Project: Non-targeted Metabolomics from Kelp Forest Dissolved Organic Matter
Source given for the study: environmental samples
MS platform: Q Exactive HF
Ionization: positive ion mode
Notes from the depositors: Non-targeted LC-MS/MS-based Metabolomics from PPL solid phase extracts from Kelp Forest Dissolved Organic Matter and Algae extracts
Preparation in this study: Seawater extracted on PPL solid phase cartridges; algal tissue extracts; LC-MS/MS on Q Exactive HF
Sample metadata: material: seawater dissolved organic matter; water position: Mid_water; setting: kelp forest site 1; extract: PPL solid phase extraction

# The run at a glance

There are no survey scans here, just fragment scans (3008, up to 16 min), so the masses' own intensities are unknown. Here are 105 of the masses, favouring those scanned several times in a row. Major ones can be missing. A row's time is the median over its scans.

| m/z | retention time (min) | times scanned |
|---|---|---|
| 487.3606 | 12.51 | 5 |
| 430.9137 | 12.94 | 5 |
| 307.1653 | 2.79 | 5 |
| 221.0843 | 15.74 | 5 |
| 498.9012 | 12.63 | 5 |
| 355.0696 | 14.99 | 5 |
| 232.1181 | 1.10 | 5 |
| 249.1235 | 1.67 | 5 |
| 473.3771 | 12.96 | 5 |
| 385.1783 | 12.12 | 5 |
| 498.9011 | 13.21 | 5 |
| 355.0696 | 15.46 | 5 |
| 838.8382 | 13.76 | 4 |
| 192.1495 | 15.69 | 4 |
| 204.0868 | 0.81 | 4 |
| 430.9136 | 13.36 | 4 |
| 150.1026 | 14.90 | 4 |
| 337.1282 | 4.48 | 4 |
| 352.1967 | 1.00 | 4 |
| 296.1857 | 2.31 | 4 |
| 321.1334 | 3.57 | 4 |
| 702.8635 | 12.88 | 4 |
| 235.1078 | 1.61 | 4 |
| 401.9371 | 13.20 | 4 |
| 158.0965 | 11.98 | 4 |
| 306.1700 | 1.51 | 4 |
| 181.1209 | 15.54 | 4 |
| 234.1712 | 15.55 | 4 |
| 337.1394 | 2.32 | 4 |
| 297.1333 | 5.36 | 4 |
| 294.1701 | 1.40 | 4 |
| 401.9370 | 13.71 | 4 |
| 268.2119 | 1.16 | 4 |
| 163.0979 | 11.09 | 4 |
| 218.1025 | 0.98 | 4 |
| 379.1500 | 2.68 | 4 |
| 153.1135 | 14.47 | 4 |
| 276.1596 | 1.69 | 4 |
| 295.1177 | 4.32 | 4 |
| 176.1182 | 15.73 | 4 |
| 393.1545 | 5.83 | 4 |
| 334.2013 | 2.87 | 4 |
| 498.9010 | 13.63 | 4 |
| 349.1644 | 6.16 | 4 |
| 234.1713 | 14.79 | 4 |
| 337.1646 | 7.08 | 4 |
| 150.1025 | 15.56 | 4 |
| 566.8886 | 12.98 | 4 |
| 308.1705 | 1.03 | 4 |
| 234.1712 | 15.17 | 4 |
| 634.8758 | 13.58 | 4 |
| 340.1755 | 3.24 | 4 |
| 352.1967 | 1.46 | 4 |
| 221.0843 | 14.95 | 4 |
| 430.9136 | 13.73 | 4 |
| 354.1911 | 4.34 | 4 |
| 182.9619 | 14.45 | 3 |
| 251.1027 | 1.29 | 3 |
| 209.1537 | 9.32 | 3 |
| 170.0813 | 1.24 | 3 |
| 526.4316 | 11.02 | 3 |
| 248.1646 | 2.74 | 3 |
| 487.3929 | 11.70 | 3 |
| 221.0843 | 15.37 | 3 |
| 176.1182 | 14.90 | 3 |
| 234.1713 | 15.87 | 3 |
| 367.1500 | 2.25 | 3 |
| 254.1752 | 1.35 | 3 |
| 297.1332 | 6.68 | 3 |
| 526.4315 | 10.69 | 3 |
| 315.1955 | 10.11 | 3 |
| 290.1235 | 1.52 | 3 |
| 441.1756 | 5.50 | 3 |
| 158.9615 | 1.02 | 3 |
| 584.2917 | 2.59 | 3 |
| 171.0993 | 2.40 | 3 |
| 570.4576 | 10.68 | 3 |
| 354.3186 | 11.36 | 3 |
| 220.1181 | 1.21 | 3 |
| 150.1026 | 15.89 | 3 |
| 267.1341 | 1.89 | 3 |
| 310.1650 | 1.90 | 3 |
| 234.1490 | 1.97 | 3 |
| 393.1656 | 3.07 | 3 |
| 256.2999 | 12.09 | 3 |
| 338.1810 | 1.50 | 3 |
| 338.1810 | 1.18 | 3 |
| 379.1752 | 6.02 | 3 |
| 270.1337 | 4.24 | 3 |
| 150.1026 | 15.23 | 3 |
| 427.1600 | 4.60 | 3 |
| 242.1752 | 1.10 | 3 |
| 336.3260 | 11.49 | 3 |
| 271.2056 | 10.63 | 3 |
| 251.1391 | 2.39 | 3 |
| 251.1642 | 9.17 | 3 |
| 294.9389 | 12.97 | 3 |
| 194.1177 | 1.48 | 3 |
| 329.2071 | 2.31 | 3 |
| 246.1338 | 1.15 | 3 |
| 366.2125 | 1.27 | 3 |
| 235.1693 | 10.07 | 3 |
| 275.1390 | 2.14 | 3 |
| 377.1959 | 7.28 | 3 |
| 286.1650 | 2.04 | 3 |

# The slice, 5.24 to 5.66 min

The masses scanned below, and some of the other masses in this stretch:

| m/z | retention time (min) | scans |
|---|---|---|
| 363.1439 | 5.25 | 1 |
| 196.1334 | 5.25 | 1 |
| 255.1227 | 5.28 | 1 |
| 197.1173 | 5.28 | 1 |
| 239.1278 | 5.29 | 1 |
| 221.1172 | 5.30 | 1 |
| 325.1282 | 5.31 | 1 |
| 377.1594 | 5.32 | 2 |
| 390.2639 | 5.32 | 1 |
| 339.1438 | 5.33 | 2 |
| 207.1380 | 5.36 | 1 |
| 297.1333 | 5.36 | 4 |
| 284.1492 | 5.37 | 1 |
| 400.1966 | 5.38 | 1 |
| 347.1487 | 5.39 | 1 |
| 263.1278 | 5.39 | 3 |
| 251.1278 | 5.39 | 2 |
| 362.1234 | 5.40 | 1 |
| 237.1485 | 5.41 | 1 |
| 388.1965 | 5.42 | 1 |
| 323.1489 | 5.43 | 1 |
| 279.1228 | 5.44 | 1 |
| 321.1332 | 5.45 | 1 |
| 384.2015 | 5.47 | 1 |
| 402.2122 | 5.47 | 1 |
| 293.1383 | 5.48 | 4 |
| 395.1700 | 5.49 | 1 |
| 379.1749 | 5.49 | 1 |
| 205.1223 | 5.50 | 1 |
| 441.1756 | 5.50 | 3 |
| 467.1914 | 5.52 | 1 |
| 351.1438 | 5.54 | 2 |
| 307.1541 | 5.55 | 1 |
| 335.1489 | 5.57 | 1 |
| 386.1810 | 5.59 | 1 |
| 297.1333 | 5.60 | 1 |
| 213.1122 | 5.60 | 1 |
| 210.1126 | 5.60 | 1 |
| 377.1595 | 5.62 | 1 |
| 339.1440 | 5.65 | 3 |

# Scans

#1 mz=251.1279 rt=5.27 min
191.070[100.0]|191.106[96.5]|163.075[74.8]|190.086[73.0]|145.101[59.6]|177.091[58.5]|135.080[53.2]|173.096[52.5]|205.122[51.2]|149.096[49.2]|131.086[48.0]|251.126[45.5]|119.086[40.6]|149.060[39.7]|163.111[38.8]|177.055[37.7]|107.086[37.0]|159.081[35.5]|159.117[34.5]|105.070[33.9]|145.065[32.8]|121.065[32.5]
Likely formula C14H18O4 ([M+H]+, ion C14H19O4+).
Annotated peaks:
- 251.126 precursor
- 205.122 C13H17O2+ loss of CH2O2
- 191.106 C12H15O2+ loss of C2H4O2
- 191.070 C11H11O3+ loss of C3H8O
- 177.091 C11H13O2+ loss of C3H6O2
- 177.055 C10H9O3+ loss of C4H10O
- 173.096 C12H13O+ loss of C2H6O3
- 163.111 C11H15O+ loss of C3H4O3
- 163.075 C10H11O2+ loss of C4H8O2
- 159.117 C12H15+ loss of C2H4O4
- 159.081 C11H11O+ loss of C3H8O3
- 149.096 C10H13O+
- 149.060 C9H9O2+
- 145.101 C11H13+
- 145.065 C10H9O+
- 135.080 C9H11O+
- 131.086 C10H11+
- 121.065 C8H9O+
- 119.086 C9H11+
- 107.086 C8H11+
- 105.070 C8H9+

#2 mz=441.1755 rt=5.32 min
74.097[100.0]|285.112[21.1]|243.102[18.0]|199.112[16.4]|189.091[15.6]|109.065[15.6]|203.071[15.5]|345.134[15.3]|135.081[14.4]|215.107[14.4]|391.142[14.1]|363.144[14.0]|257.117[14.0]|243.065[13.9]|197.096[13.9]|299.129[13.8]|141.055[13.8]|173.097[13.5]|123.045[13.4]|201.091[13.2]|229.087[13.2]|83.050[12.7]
Likely formula C21H28O10 ([M+H]+, ion C21H29O10+). A better scan would help confirm this.
Annotated peaks:
- 363.144 C19H23O7+ loss of C2H6O3
- 345.134 C19H21O6+
- 299.129 C18H19O4+
- 243.102 C15H15O3+
- 229.087 C14H13O3+
- 215.107 C14H15O2+
- 203.071 C12H11O3+
- 201.091 C13H13O2+
- 199.112 C14H15O+
- 197.096 C14H13O+
- 189.091 C12H13O2+
- 173.097 C12H13O+
- 141.055 C7H9O3+
- 135.081 C9H11O+
- 123.045 C7H7O2+
- 109.065 C7H9O+
- 83.050 C5H7O+

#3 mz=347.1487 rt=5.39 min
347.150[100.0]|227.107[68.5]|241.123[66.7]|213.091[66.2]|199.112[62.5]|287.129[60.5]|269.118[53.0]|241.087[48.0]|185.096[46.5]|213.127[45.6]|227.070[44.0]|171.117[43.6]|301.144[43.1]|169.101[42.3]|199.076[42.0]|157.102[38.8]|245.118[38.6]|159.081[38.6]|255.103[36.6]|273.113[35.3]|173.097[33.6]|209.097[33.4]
Likely formula C19H22O6 ([M+H]+, ion C19H23O6+).
Annotated peaks:
- 347.150 precursor
- 301.144 C18H21O4+ loss of CH2O2
- 287.129 C17H19O4+ loss of C2H4O2
- 273.113 C16H17O4+ loss of C3H6O2
- 269.118 C17H17O3+ loss of C2H6O3
- 255.103 C16H15O3+ loss of C3H8O3
- 245.118 C15H17O3+
- 241.123 C16H17O2+
- 241.087 C15H13O3+
- 227.107 C15H15O2+
- 227.070 C14H11O3+
- 213.127 C15H17O+
- 213.091 C14H13O2+
- 209.097 C15H13O+
- 199.112 C14H15O+
- 199.076 C13H11O2+
- 185.096 C13H13O+
- 173.097 C12H13O+
- 171.117 C13H15+
- 169.101 C13H13+
- 159.081 C11H11O+
- 157.102 C12H13+

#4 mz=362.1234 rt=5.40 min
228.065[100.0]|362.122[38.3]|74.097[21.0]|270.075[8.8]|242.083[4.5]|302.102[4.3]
Likely formula C18H19NO7 ([M+H]+, ion C18H20NO7+).
Annotated peaks:
- 362.122 precursor
- 302.102 C16H16NO5+ loss of C2H4O2
- 242.083 C14H12NO3+
- 228.065 C13H10NO3+
- 74.097 C4H12N+

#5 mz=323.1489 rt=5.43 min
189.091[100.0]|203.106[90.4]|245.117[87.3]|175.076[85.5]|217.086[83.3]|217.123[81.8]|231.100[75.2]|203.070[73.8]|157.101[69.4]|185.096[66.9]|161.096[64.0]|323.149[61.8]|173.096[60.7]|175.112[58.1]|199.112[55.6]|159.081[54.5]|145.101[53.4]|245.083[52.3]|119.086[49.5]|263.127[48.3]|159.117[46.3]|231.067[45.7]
Likely formula C17H22O6 ([M+H]+, ion C17H23O6+).
Annotated peaks:
- 323.149 precursor
- 217.123 C14H17O2+
- 217.086 C13H13O3+
- 203.106 C13H15O2+
- 203.070 C12H11O3+
- 199.112 C14H15O+
- 189.091 C12H13O2+
- 185.096 C13H13O+
- 175.112 C12H15O+
- 175.076 C11H11O2+
- 173.096 C12H13O+
- 161.096 C11H13O+
- 159.117 C12H15+
- 159.081 C11H11O+
- 157.101 C12H13+
- 145.101 C11H13+
- 119.086 C9H11+

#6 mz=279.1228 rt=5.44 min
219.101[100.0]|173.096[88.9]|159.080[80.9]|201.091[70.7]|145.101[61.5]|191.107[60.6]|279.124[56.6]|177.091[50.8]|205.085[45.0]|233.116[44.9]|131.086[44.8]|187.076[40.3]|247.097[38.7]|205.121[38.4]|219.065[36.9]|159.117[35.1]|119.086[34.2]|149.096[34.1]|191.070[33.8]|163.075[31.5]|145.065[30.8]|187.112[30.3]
Ion formula C15H19O5+; adduct and structure open.
Annotated peaks:
- 279.124 precursor
- 247.097 C14H15O4+ loss of CH4O
- 219.101 C13H15O3+ loss of C2H4O2
- 219.065 C12H11O4+ loss of C3H8O
- 201.091 C13H13O2+ loss of C2H6O3
- 191.107 C12H15O2+ loss of C3H4O3
- 191.070 C11H11O3+ loss of C4H8O2
- 187.112 C13H15O+ loss of C2H4O4
- 187.076 C12H11O2+ loss of C3H8O3
- 177.091 C11H13O2+
- 173.096 C12H13O+
- 163.075 C10H11O2+
- 159.117 C12H15+
- 159.080 C11H11O+
- 149.096 C10H13O+
- 145.101 C11H13+
- 145.065 C10H9O+
- 131.086 C10H11+
- 119.086 C9H11+

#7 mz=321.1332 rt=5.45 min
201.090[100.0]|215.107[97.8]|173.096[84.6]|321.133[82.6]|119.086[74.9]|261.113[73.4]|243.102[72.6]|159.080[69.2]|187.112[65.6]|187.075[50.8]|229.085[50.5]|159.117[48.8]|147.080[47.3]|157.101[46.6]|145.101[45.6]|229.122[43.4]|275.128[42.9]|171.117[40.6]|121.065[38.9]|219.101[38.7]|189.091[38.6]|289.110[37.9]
Ion formula C17H21O6+; adduct and structure open.
Annotated peaks:
- 321.133 precursor
- 275.128 C16H19O4+ loss of CH2O2
- 261.113 C15H17O4+ loss of C2H4O2
- 243.102 C15H15O3+ loss of C2H6O3
- 229.122 C15H17O2+ loss of C2H4O4
- 219.101 C13H15O3+
- 215.107 C14H15O2+
- 201.090 C13H13O2+
- 189.091 C12H13O2+
- 187.112 C13H15O+
- 187.075 C12H11O2+
- 173.096 C12H13O+
- 171.117 C13H15+
- 159.117 C12H15+
- 159.080 C11H11O+
- 157.101 C12H13+
- 147.080 C10H11O+
- 145.101 C11H13+
- 121.065 C8H9O+
- 119.086 C9H11+

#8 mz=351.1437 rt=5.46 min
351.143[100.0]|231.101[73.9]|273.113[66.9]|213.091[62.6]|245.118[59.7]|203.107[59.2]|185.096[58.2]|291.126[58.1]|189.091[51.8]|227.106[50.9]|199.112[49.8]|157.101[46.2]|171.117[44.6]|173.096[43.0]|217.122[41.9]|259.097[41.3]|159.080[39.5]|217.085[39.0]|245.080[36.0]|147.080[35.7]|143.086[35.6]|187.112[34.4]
Likely formula C18H22O7 ([M+H]+, ion C18H23O7+).
Annotated peaks:
- 351.143 precursor
- 273.113 C16H17O4+ loss of C2H6O3
- 259.097 C15H15O4+ loss of C3H8O3
- 245.118 C15H17O3+
- 245.080 C14H13O4+
- 231.101 C14H15O3+
- 227.106 C15H15O2+
- 217.122 C14H17O2+
- 213.091 C14H13O2+
- 203.107 C13H15O2+
- 199.112 C14H15O+
- 189.091 C12H13O2+
- 187.112 C13H15O+
- 185.096 C13H13O+
- 173.096 C12H13O+
- 171.117 C13H15+
- 159.080 C11H11O+
- 157.101 C12H13+
- 147.080 C10H11O+
- 143.086 C11H11+

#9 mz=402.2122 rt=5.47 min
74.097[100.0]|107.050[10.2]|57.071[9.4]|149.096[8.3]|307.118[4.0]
Tentative composition C19H32NO8+.
Annotated peaks:
- 307.118 C16H19O6+
- 149.096 C10H13O+
- 107.050 C7H7O+
- 57.071 C4H9+

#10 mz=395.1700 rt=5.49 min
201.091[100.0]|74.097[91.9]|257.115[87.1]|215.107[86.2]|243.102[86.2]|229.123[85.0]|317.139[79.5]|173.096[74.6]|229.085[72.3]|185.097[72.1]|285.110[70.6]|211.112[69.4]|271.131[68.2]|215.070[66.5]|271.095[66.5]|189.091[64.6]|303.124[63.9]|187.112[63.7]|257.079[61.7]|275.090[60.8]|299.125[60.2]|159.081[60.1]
Likely formula C20H26O8 ([M+H]+, ion C20H27O8+).
Annotated peaks:
- 317.139 C18H21O5+ loss of C2H6O3
- 303.124 C17H19O5+ loss of C3H8O3
- 243.102 C15H15O3+
- 229.123 C15H17O2+
- 215.107 C14H15O2+
- 215.070 C13H11O3+
- 211.112 C15H15O+
- 201.091 C13H13O2+
- 189.091 C12H13O2+
- 187.112 C13H15O+
- 185.097 C13H13O+
- 173.096 C12H13O+
- 159.081 C11H11O+

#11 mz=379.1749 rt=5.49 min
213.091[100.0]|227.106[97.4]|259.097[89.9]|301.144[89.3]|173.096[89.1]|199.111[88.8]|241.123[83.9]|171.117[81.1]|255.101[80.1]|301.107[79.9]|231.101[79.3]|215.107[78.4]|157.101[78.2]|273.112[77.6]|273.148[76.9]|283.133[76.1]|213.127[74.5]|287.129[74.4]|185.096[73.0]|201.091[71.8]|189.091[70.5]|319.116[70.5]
Likely formula C20H26O7 ([M+H]+, ion C20H27O7+).
Annotated peaks:
- 301.144 C18H21O4+ loss of C2H6O3
- 301.107 C17H17O5+
- 287.129 C17H19O4+ loss of C3H8O3
- 283.133 C18H19O3+
- 273.148 C17H21O3+
- 273.112 C16H17O4+
- 259.097 C15H15O4+
- 241.123 C16H17O2+
- 227.106 C15H15O2+
- 215.107 C14H15O2+
- 213.091 C14H13O2+
- 201.091 C13H13O2+
- 199.111 C14H15O+
- 189.091 C12H13O2+
- 185.096 C13H13O+
- 173.096 C12H13O+
- 171.117 C13H15+
- 157.101 C12H13+

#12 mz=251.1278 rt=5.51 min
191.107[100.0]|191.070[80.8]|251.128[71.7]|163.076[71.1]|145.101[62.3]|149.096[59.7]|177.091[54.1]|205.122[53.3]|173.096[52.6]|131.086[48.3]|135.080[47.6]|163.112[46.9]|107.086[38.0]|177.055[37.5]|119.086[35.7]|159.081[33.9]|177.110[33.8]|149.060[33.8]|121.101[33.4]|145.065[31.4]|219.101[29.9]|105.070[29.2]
Likely formula C14H18O4 ([M+H]+, ion C14H19O4+).
Annotated peaks:
- 251.128 precursor
- 219.101 C13H15O3+ loss of CH4O
- 205.122 C13H17O2+ loss of CH2O2
- 191.107 C12H15O2+ loss of C2H4O2
- 191.070 C11H11O3+ loss of C3H8O
- 177.091 C11H13O2+ loss of C3H6O2
- 177.055 C10H9O3+ loss of C4H10O
- 173.096 C12H13O+ loss of C2H6O3
- 163.112 C11H15O+ loss of C3H4O3
- 163.076 C10H11O2+ loss of C4H8O2
- 159.081 C11H11O+ loss of C3H8O3
- 149.096 C10H13O+
- 149.060 C9H9O2+
- 145.101 C11H13+
- 145.065 C10H9O+
- 135.080 C9H11O+
- 131.086 C10H11+
- 121.101 C9H13+
- 119.086 C9H11+
- 107.086 C8H11+
- 105.070 C8H9+

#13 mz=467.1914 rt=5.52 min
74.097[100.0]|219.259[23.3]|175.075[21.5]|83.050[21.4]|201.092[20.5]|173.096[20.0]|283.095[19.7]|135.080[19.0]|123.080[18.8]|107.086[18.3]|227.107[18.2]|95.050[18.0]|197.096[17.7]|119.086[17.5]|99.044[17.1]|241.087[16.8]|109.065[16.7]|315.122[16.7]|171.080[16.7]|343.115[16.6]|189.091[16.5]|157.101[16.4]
Tentative composition C23H31O10+.
Annotated peaks:
- 241.087 C15H13O3+
- 227.107 C15H15O2+
- 201.092 C13H13O2+
- 197.096 C14H13O+
- 189.091 C12H13O2+
- 175.075 C11H11O2+
- 173.096 C12H13O+
- 171.080 C12H11O+
- 157.101 C12H13+
- 135.080 C9H11O+
- 123.080 C8H11O+
- 119.086 C9H11+
- 109.065 C7H9O+
- 107.086 C8H11+
- 99.044 C5H7O2+
- 95.050 C6H7O+
- 83.050 C5H7O+

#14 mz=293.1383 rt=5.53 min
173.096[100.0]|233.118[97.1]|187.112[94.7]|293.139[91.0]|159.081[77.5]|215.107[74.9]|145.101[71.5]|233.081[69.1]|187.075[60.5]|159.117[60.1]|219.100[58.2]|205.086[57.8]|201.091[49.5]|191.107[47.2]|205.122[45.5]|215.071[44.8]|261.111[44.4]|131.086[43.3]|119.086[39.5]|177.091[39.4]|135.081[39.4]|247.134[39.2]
Ion formula C16H21O5+; adduct and structure open.
Annotated peaks:
- 293.139 precursor
- 247.134 C15H19O3+ loss of CH2O2
- 233.118 C14H17O3+ loss of C2H4O2
- 233.081 C13H13O4+ loss of C3H8O
- 215.107 C14H15O2+ loss of C2H6O3
- 215.071 C13H11O3+
- 205.122 C13H17O2+ loss of C3H4O3
- 205.086 C12H13O3+ loss of C4H8O2
- 201.091 C13H13O2+ loss of C3H8O3
- 191.107 C12H15O2+
- 187.112 C13H15O+
- 187.075 C12H11O2+
- 177.091 C11H13O2+
- 173.096 C12H13O+
- 159.117 C12H15+
- 159.081 C11H11O+
- 145.101 C11H13+
- 135.081 C9H11O+
- 131.086 C10H11+
- 119.086 C9H11+

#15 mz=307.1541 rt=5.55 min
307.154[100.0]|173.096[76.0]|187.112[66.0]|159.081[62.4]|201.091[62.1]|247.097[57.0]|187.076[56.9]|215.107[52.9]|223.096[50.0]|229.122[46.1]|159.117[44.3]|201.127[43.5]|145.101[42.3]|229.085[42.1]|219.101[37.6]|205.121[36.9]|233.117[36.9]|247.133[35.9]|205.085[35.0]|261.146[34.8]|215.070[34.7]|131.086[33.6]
Ion formula C17H23O5+; adduct and structure open.
Annotated peaks:
- 307.154 precursor
- 247.133 C15H19O3+ loss of C2H4O2
- 247.097 C14H15O4+ loss of C3H8O
- 233.117 C14H17O3+ loss of C3H6O2
- 229.122 C15H17O2+ loss of C2H6O3
- 223.096 C12H15O4+ loss of C5H8O
- 215.107 C14H15O2+ loss of C3H8O3
- 205.085 C12H13O3+
- 201.127 C14H17O+
- 201.091 C13H13O2+
- 187.112 C13H15O+
- 187.076 C12H11O2+
- 173.096 C12H13O+
- 159.117 C12H15+
- 159.081 C11H11O+
- 145.101 C11H13+
- 131.086 C10H11+

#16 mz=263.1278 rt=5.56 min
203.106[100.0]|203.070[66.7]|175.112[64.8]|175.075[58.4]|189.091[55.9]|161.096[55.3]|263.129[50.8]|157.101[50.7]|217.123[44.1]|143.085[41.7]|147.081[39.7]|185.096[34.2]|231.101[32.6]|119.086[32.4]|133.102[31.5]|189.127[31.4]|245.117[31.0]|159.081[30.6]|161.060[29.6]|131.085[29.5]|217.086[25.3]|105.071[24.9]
Ion formula C15H19O4+; adduct and structure open.
Annotated peaks:
- 263.129 precursor
- 245.117 C15H17O3+ loss of H2O
- 231.101 C14H15O3+ loss of CH4O
- 217.123 C14H17O2+ loss of CH2O2
- 217.086 C13H13O3+ loss of C2H6O
- 203.106 C13H15O2+ loss of C2H4O2
- 203.070 C12H11O3+ loss of C3H8O
- 189.127 C13H17O+ loss of C2H2O3
- 189.091 C12H13O2+ loss of C3H6O2
- 185.096 C13H13O+ loss of C2H6O3
- 175.112 C12H15O+ loss of C3H4O3
- 175.075 C11H11O2+ loss of C4H8O2
- 161.096 C11H13O+
- 161.060 C10H9O2+
- 159.081 C11H11O+
- 157.101 C12H13+
- 147.081 C10H11O+
- 143.085 C11H11+
- 133.102 C10H13+
- 131.085 C10H11+
- 119.086 C9H11+
- 105.071 C8H9+

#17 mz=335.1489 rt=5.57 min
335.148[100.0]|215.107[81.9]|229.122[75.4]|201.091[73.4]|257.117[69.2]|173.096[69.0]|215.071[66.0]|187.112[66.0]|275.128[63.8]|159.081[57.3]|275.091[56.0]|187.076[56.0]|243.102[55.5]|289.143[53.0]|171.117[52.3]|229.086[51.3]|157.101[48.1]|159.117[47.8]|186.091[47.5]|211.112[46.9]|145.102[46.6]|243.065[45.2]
Ion formula C18H23O6+; adduct and structure open.
Annotated peaks:
- 335.148 precursor
- 289.143 C17H21O4+ loss of CH2O2
- 275.128 C16H19O4+ loss of C2H4O2
- 275.091 C15H15O5+ loss of C3H8O
- 257.117 C16H17O3+ loss of C2H6O3
- 243.102 C15H15O3+ loss of C3H8O3
- 229.122 C15H17O2+
- 229.086 C14H13O3+
- 215.107 C14H15O2+
- 215.071 C13H11O3+
- 211.112 C15H15O+
- 201.091 C13H13O2+
- 187.112 C13H15O+
- 187.076 C12H11O2+
- 173.096 C12H13O+
- 171.117 C13H15+
- 159.117 C12H15+
- 159.081 C11H11O+
- 157.101 C12H13+
- 145.102 C11H13+

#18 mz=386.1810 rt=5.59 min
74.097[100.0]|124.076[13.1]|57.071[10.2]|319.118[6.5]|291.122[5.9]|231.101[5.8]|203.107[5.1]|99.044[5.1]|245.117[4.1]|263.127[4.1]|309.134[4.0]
Tentative composition C18H28NO8+. A better scan would help confirm this.
Annotated peaks:
- 319.118 C17H19O6+
- 309.134 C16H21O6+ loss of C2H7NO2
- 291.122 C16H19O5+
- 263.127 C15H19O4+
- 245.117 C15H17O3+
- 203.107 C13H15O2+
- 99.044 C5H7O2+
- 57.071 C4H9+

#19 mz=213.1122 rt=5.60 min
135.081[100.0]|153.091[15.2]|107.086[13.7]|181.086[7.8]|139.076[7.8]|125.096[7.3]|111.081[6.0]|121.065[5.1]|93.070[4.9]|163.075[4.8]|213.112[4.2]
Ion formula C11H17O4+; adduct and structure open.
Annotated peaks:
- 213.112 precursor
- 181.086 C10H13O3+ loss of CH4O
- 163.075 C10H11O2+
- 153.091 C9H13O2+ loss of C2H4O2
- 139.076 C8H11O2+ loss of C3H6O2
- 135.081 C9H11O+ loss of C2H6O3
- 125.096 C8H13O+ loss of C3H4O3
- 121.065 C8H9O+ loss of C3H8O3
- 111.081 C7H11O+
- 107.086 C8H11+
- 93.070 C7H9+

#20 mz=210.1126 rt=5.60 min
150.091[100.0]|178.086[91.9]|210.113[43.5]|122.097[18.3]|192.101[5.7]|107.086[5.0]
Ion formula C11H16NO3+; adduct and structure open.
Annotated peaks:
- 210.113 precursor
- 192.101 C11H14NO2+ loss of H2O
- 178.086 C10H12NO2+ loss of CH4O
- 150.091 C9H12NO+ loss of C2H4O2
- 122.097 C8H12N+ loss of C3H4O3
- 107.086 C8H11+

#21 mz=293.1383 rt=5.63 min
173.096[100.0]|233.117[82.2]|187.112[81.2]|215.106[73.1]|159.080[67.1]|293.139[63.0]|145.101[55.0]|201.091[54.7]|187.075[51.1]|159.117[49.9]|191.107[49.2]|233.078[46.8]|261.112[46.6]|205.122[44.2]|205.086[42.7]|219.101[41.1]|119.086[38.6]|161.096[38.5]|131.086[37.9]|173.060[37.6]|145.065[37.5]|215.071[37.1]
Ion formula C16H21O5+; adduct and structure open.
Annotated peaks:
- 293.139 precursor
- 261.112 C15H17O4+ loss of CH4O
- 233.117 C14H17O3+ loss of C2H4O2
- 215.106 C14H15O2+ loss of C2H6O3
- 215.071 C13H11O3+
- 205.122 C13H17O2+ loss of C3H4O3
- 205.086 C12H13O3+ loss of C4H8O2
- 201.091 C13H13O2+ loss of C3H8O3
- 191.107 C12H15O2+
- 187.112 C13H15O+
- 187.075 C12H11O2+
- 173.096 C12H13O+
- 173.060 C11H9O2+
- 161.096 C11H13O+
- 159.117 C12H15+
- 159.080 C11H11O+
- 145.101 C11H13+
- 145.065 C10H9O+
- 131.086 C10H11+
- 119.086 C9H11+

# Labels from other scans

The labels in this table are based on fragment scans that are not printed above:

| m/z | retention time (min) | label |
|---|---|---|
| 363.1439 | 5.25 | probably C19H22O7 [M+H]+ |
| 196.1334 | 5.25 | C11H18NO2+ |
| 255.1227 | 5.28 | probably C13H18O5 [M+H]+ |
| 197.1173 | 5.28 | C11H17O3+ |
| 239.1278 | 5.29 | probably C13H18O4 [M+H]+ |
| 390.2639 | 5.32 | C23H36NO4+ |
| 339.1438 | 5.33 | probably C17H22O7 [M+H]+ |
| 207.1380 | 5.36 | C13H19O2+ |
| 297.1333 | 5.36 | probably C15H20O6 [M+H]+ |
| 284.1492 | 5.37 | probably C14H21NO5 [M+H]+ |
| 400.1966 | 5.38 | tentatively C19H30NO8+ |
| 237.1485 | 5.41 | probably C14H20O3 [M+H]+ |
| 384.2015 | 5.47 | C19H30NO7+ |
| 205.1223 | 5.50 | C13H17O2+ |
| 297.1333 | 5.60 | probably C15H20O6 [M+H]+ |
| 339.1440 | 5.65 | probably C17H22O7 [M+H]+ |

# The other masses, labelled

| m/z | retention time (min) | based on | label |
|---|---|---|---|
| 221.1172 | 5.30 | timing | probably [M+H-H2O]+ of the molecule that gives 239.1278 (C13H18O4) |
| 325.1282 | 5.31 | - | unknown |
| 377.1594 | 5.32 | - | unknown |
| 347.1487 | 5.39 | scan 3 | probably C19H22O6 [M+H]+ |
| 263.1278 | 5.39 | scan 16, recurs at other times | C15H19O4+ (perhaps background, or a peak's tail) |
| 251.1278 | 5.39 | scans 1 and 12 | probably C14H18O4 [M+H]+ |
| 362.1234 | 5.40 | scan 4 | probably C18H19NO7 [M+H]+ |
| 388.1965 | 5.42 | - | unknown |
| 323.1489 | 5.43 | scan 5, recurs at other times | probably C17H22O6 [M+H]+ (perhaps background, or a peak's tail) |
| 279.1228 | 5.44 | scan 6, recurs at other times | C15H19O5+ (perhaps background, or a peak's tail) |
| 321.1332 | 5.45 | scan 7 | C17H21O6+ |
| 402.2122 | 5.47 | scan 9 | tentatively C19H32NO8+ |
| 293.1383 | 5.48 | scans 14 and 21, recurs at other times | C16H21O5+ (perhaps background, or a peak's tail) |
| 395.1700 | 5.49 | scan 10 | probably C20H26O8 [M+H]+ |
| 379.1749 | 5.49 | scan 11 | probably C20H26O7 [M+H]+ |
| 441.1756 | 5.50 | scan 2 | probably C21H28O10 [M+H]+ |
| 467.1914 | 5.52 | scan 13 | tentatively C23H31O10+ |
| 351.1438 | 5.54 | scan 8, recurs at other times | probably C18H22O7 [M+H]+ (perhaps background, or a peak's tail) |
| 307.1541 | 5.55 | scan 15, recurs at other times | C17H23O5+ (perhaps background, or a peak's tail) |
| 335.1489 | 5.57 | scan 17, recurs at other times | C18H23O6+ (perhaps background, or a peak's tail) |
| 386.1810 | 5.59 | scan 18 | tentatively C18H28NO8+ |
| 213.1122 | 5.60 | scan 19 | C11H17O4+ |
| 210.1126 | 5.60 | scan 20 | C11H16NO3+ |
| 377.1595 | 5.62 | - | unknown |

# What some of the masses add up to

- At 5.29 min, 2 masses probably come from one molecule, C13H18O4: 239.1278 [M+H]+ and 221.1172 [M+H-H2O]+.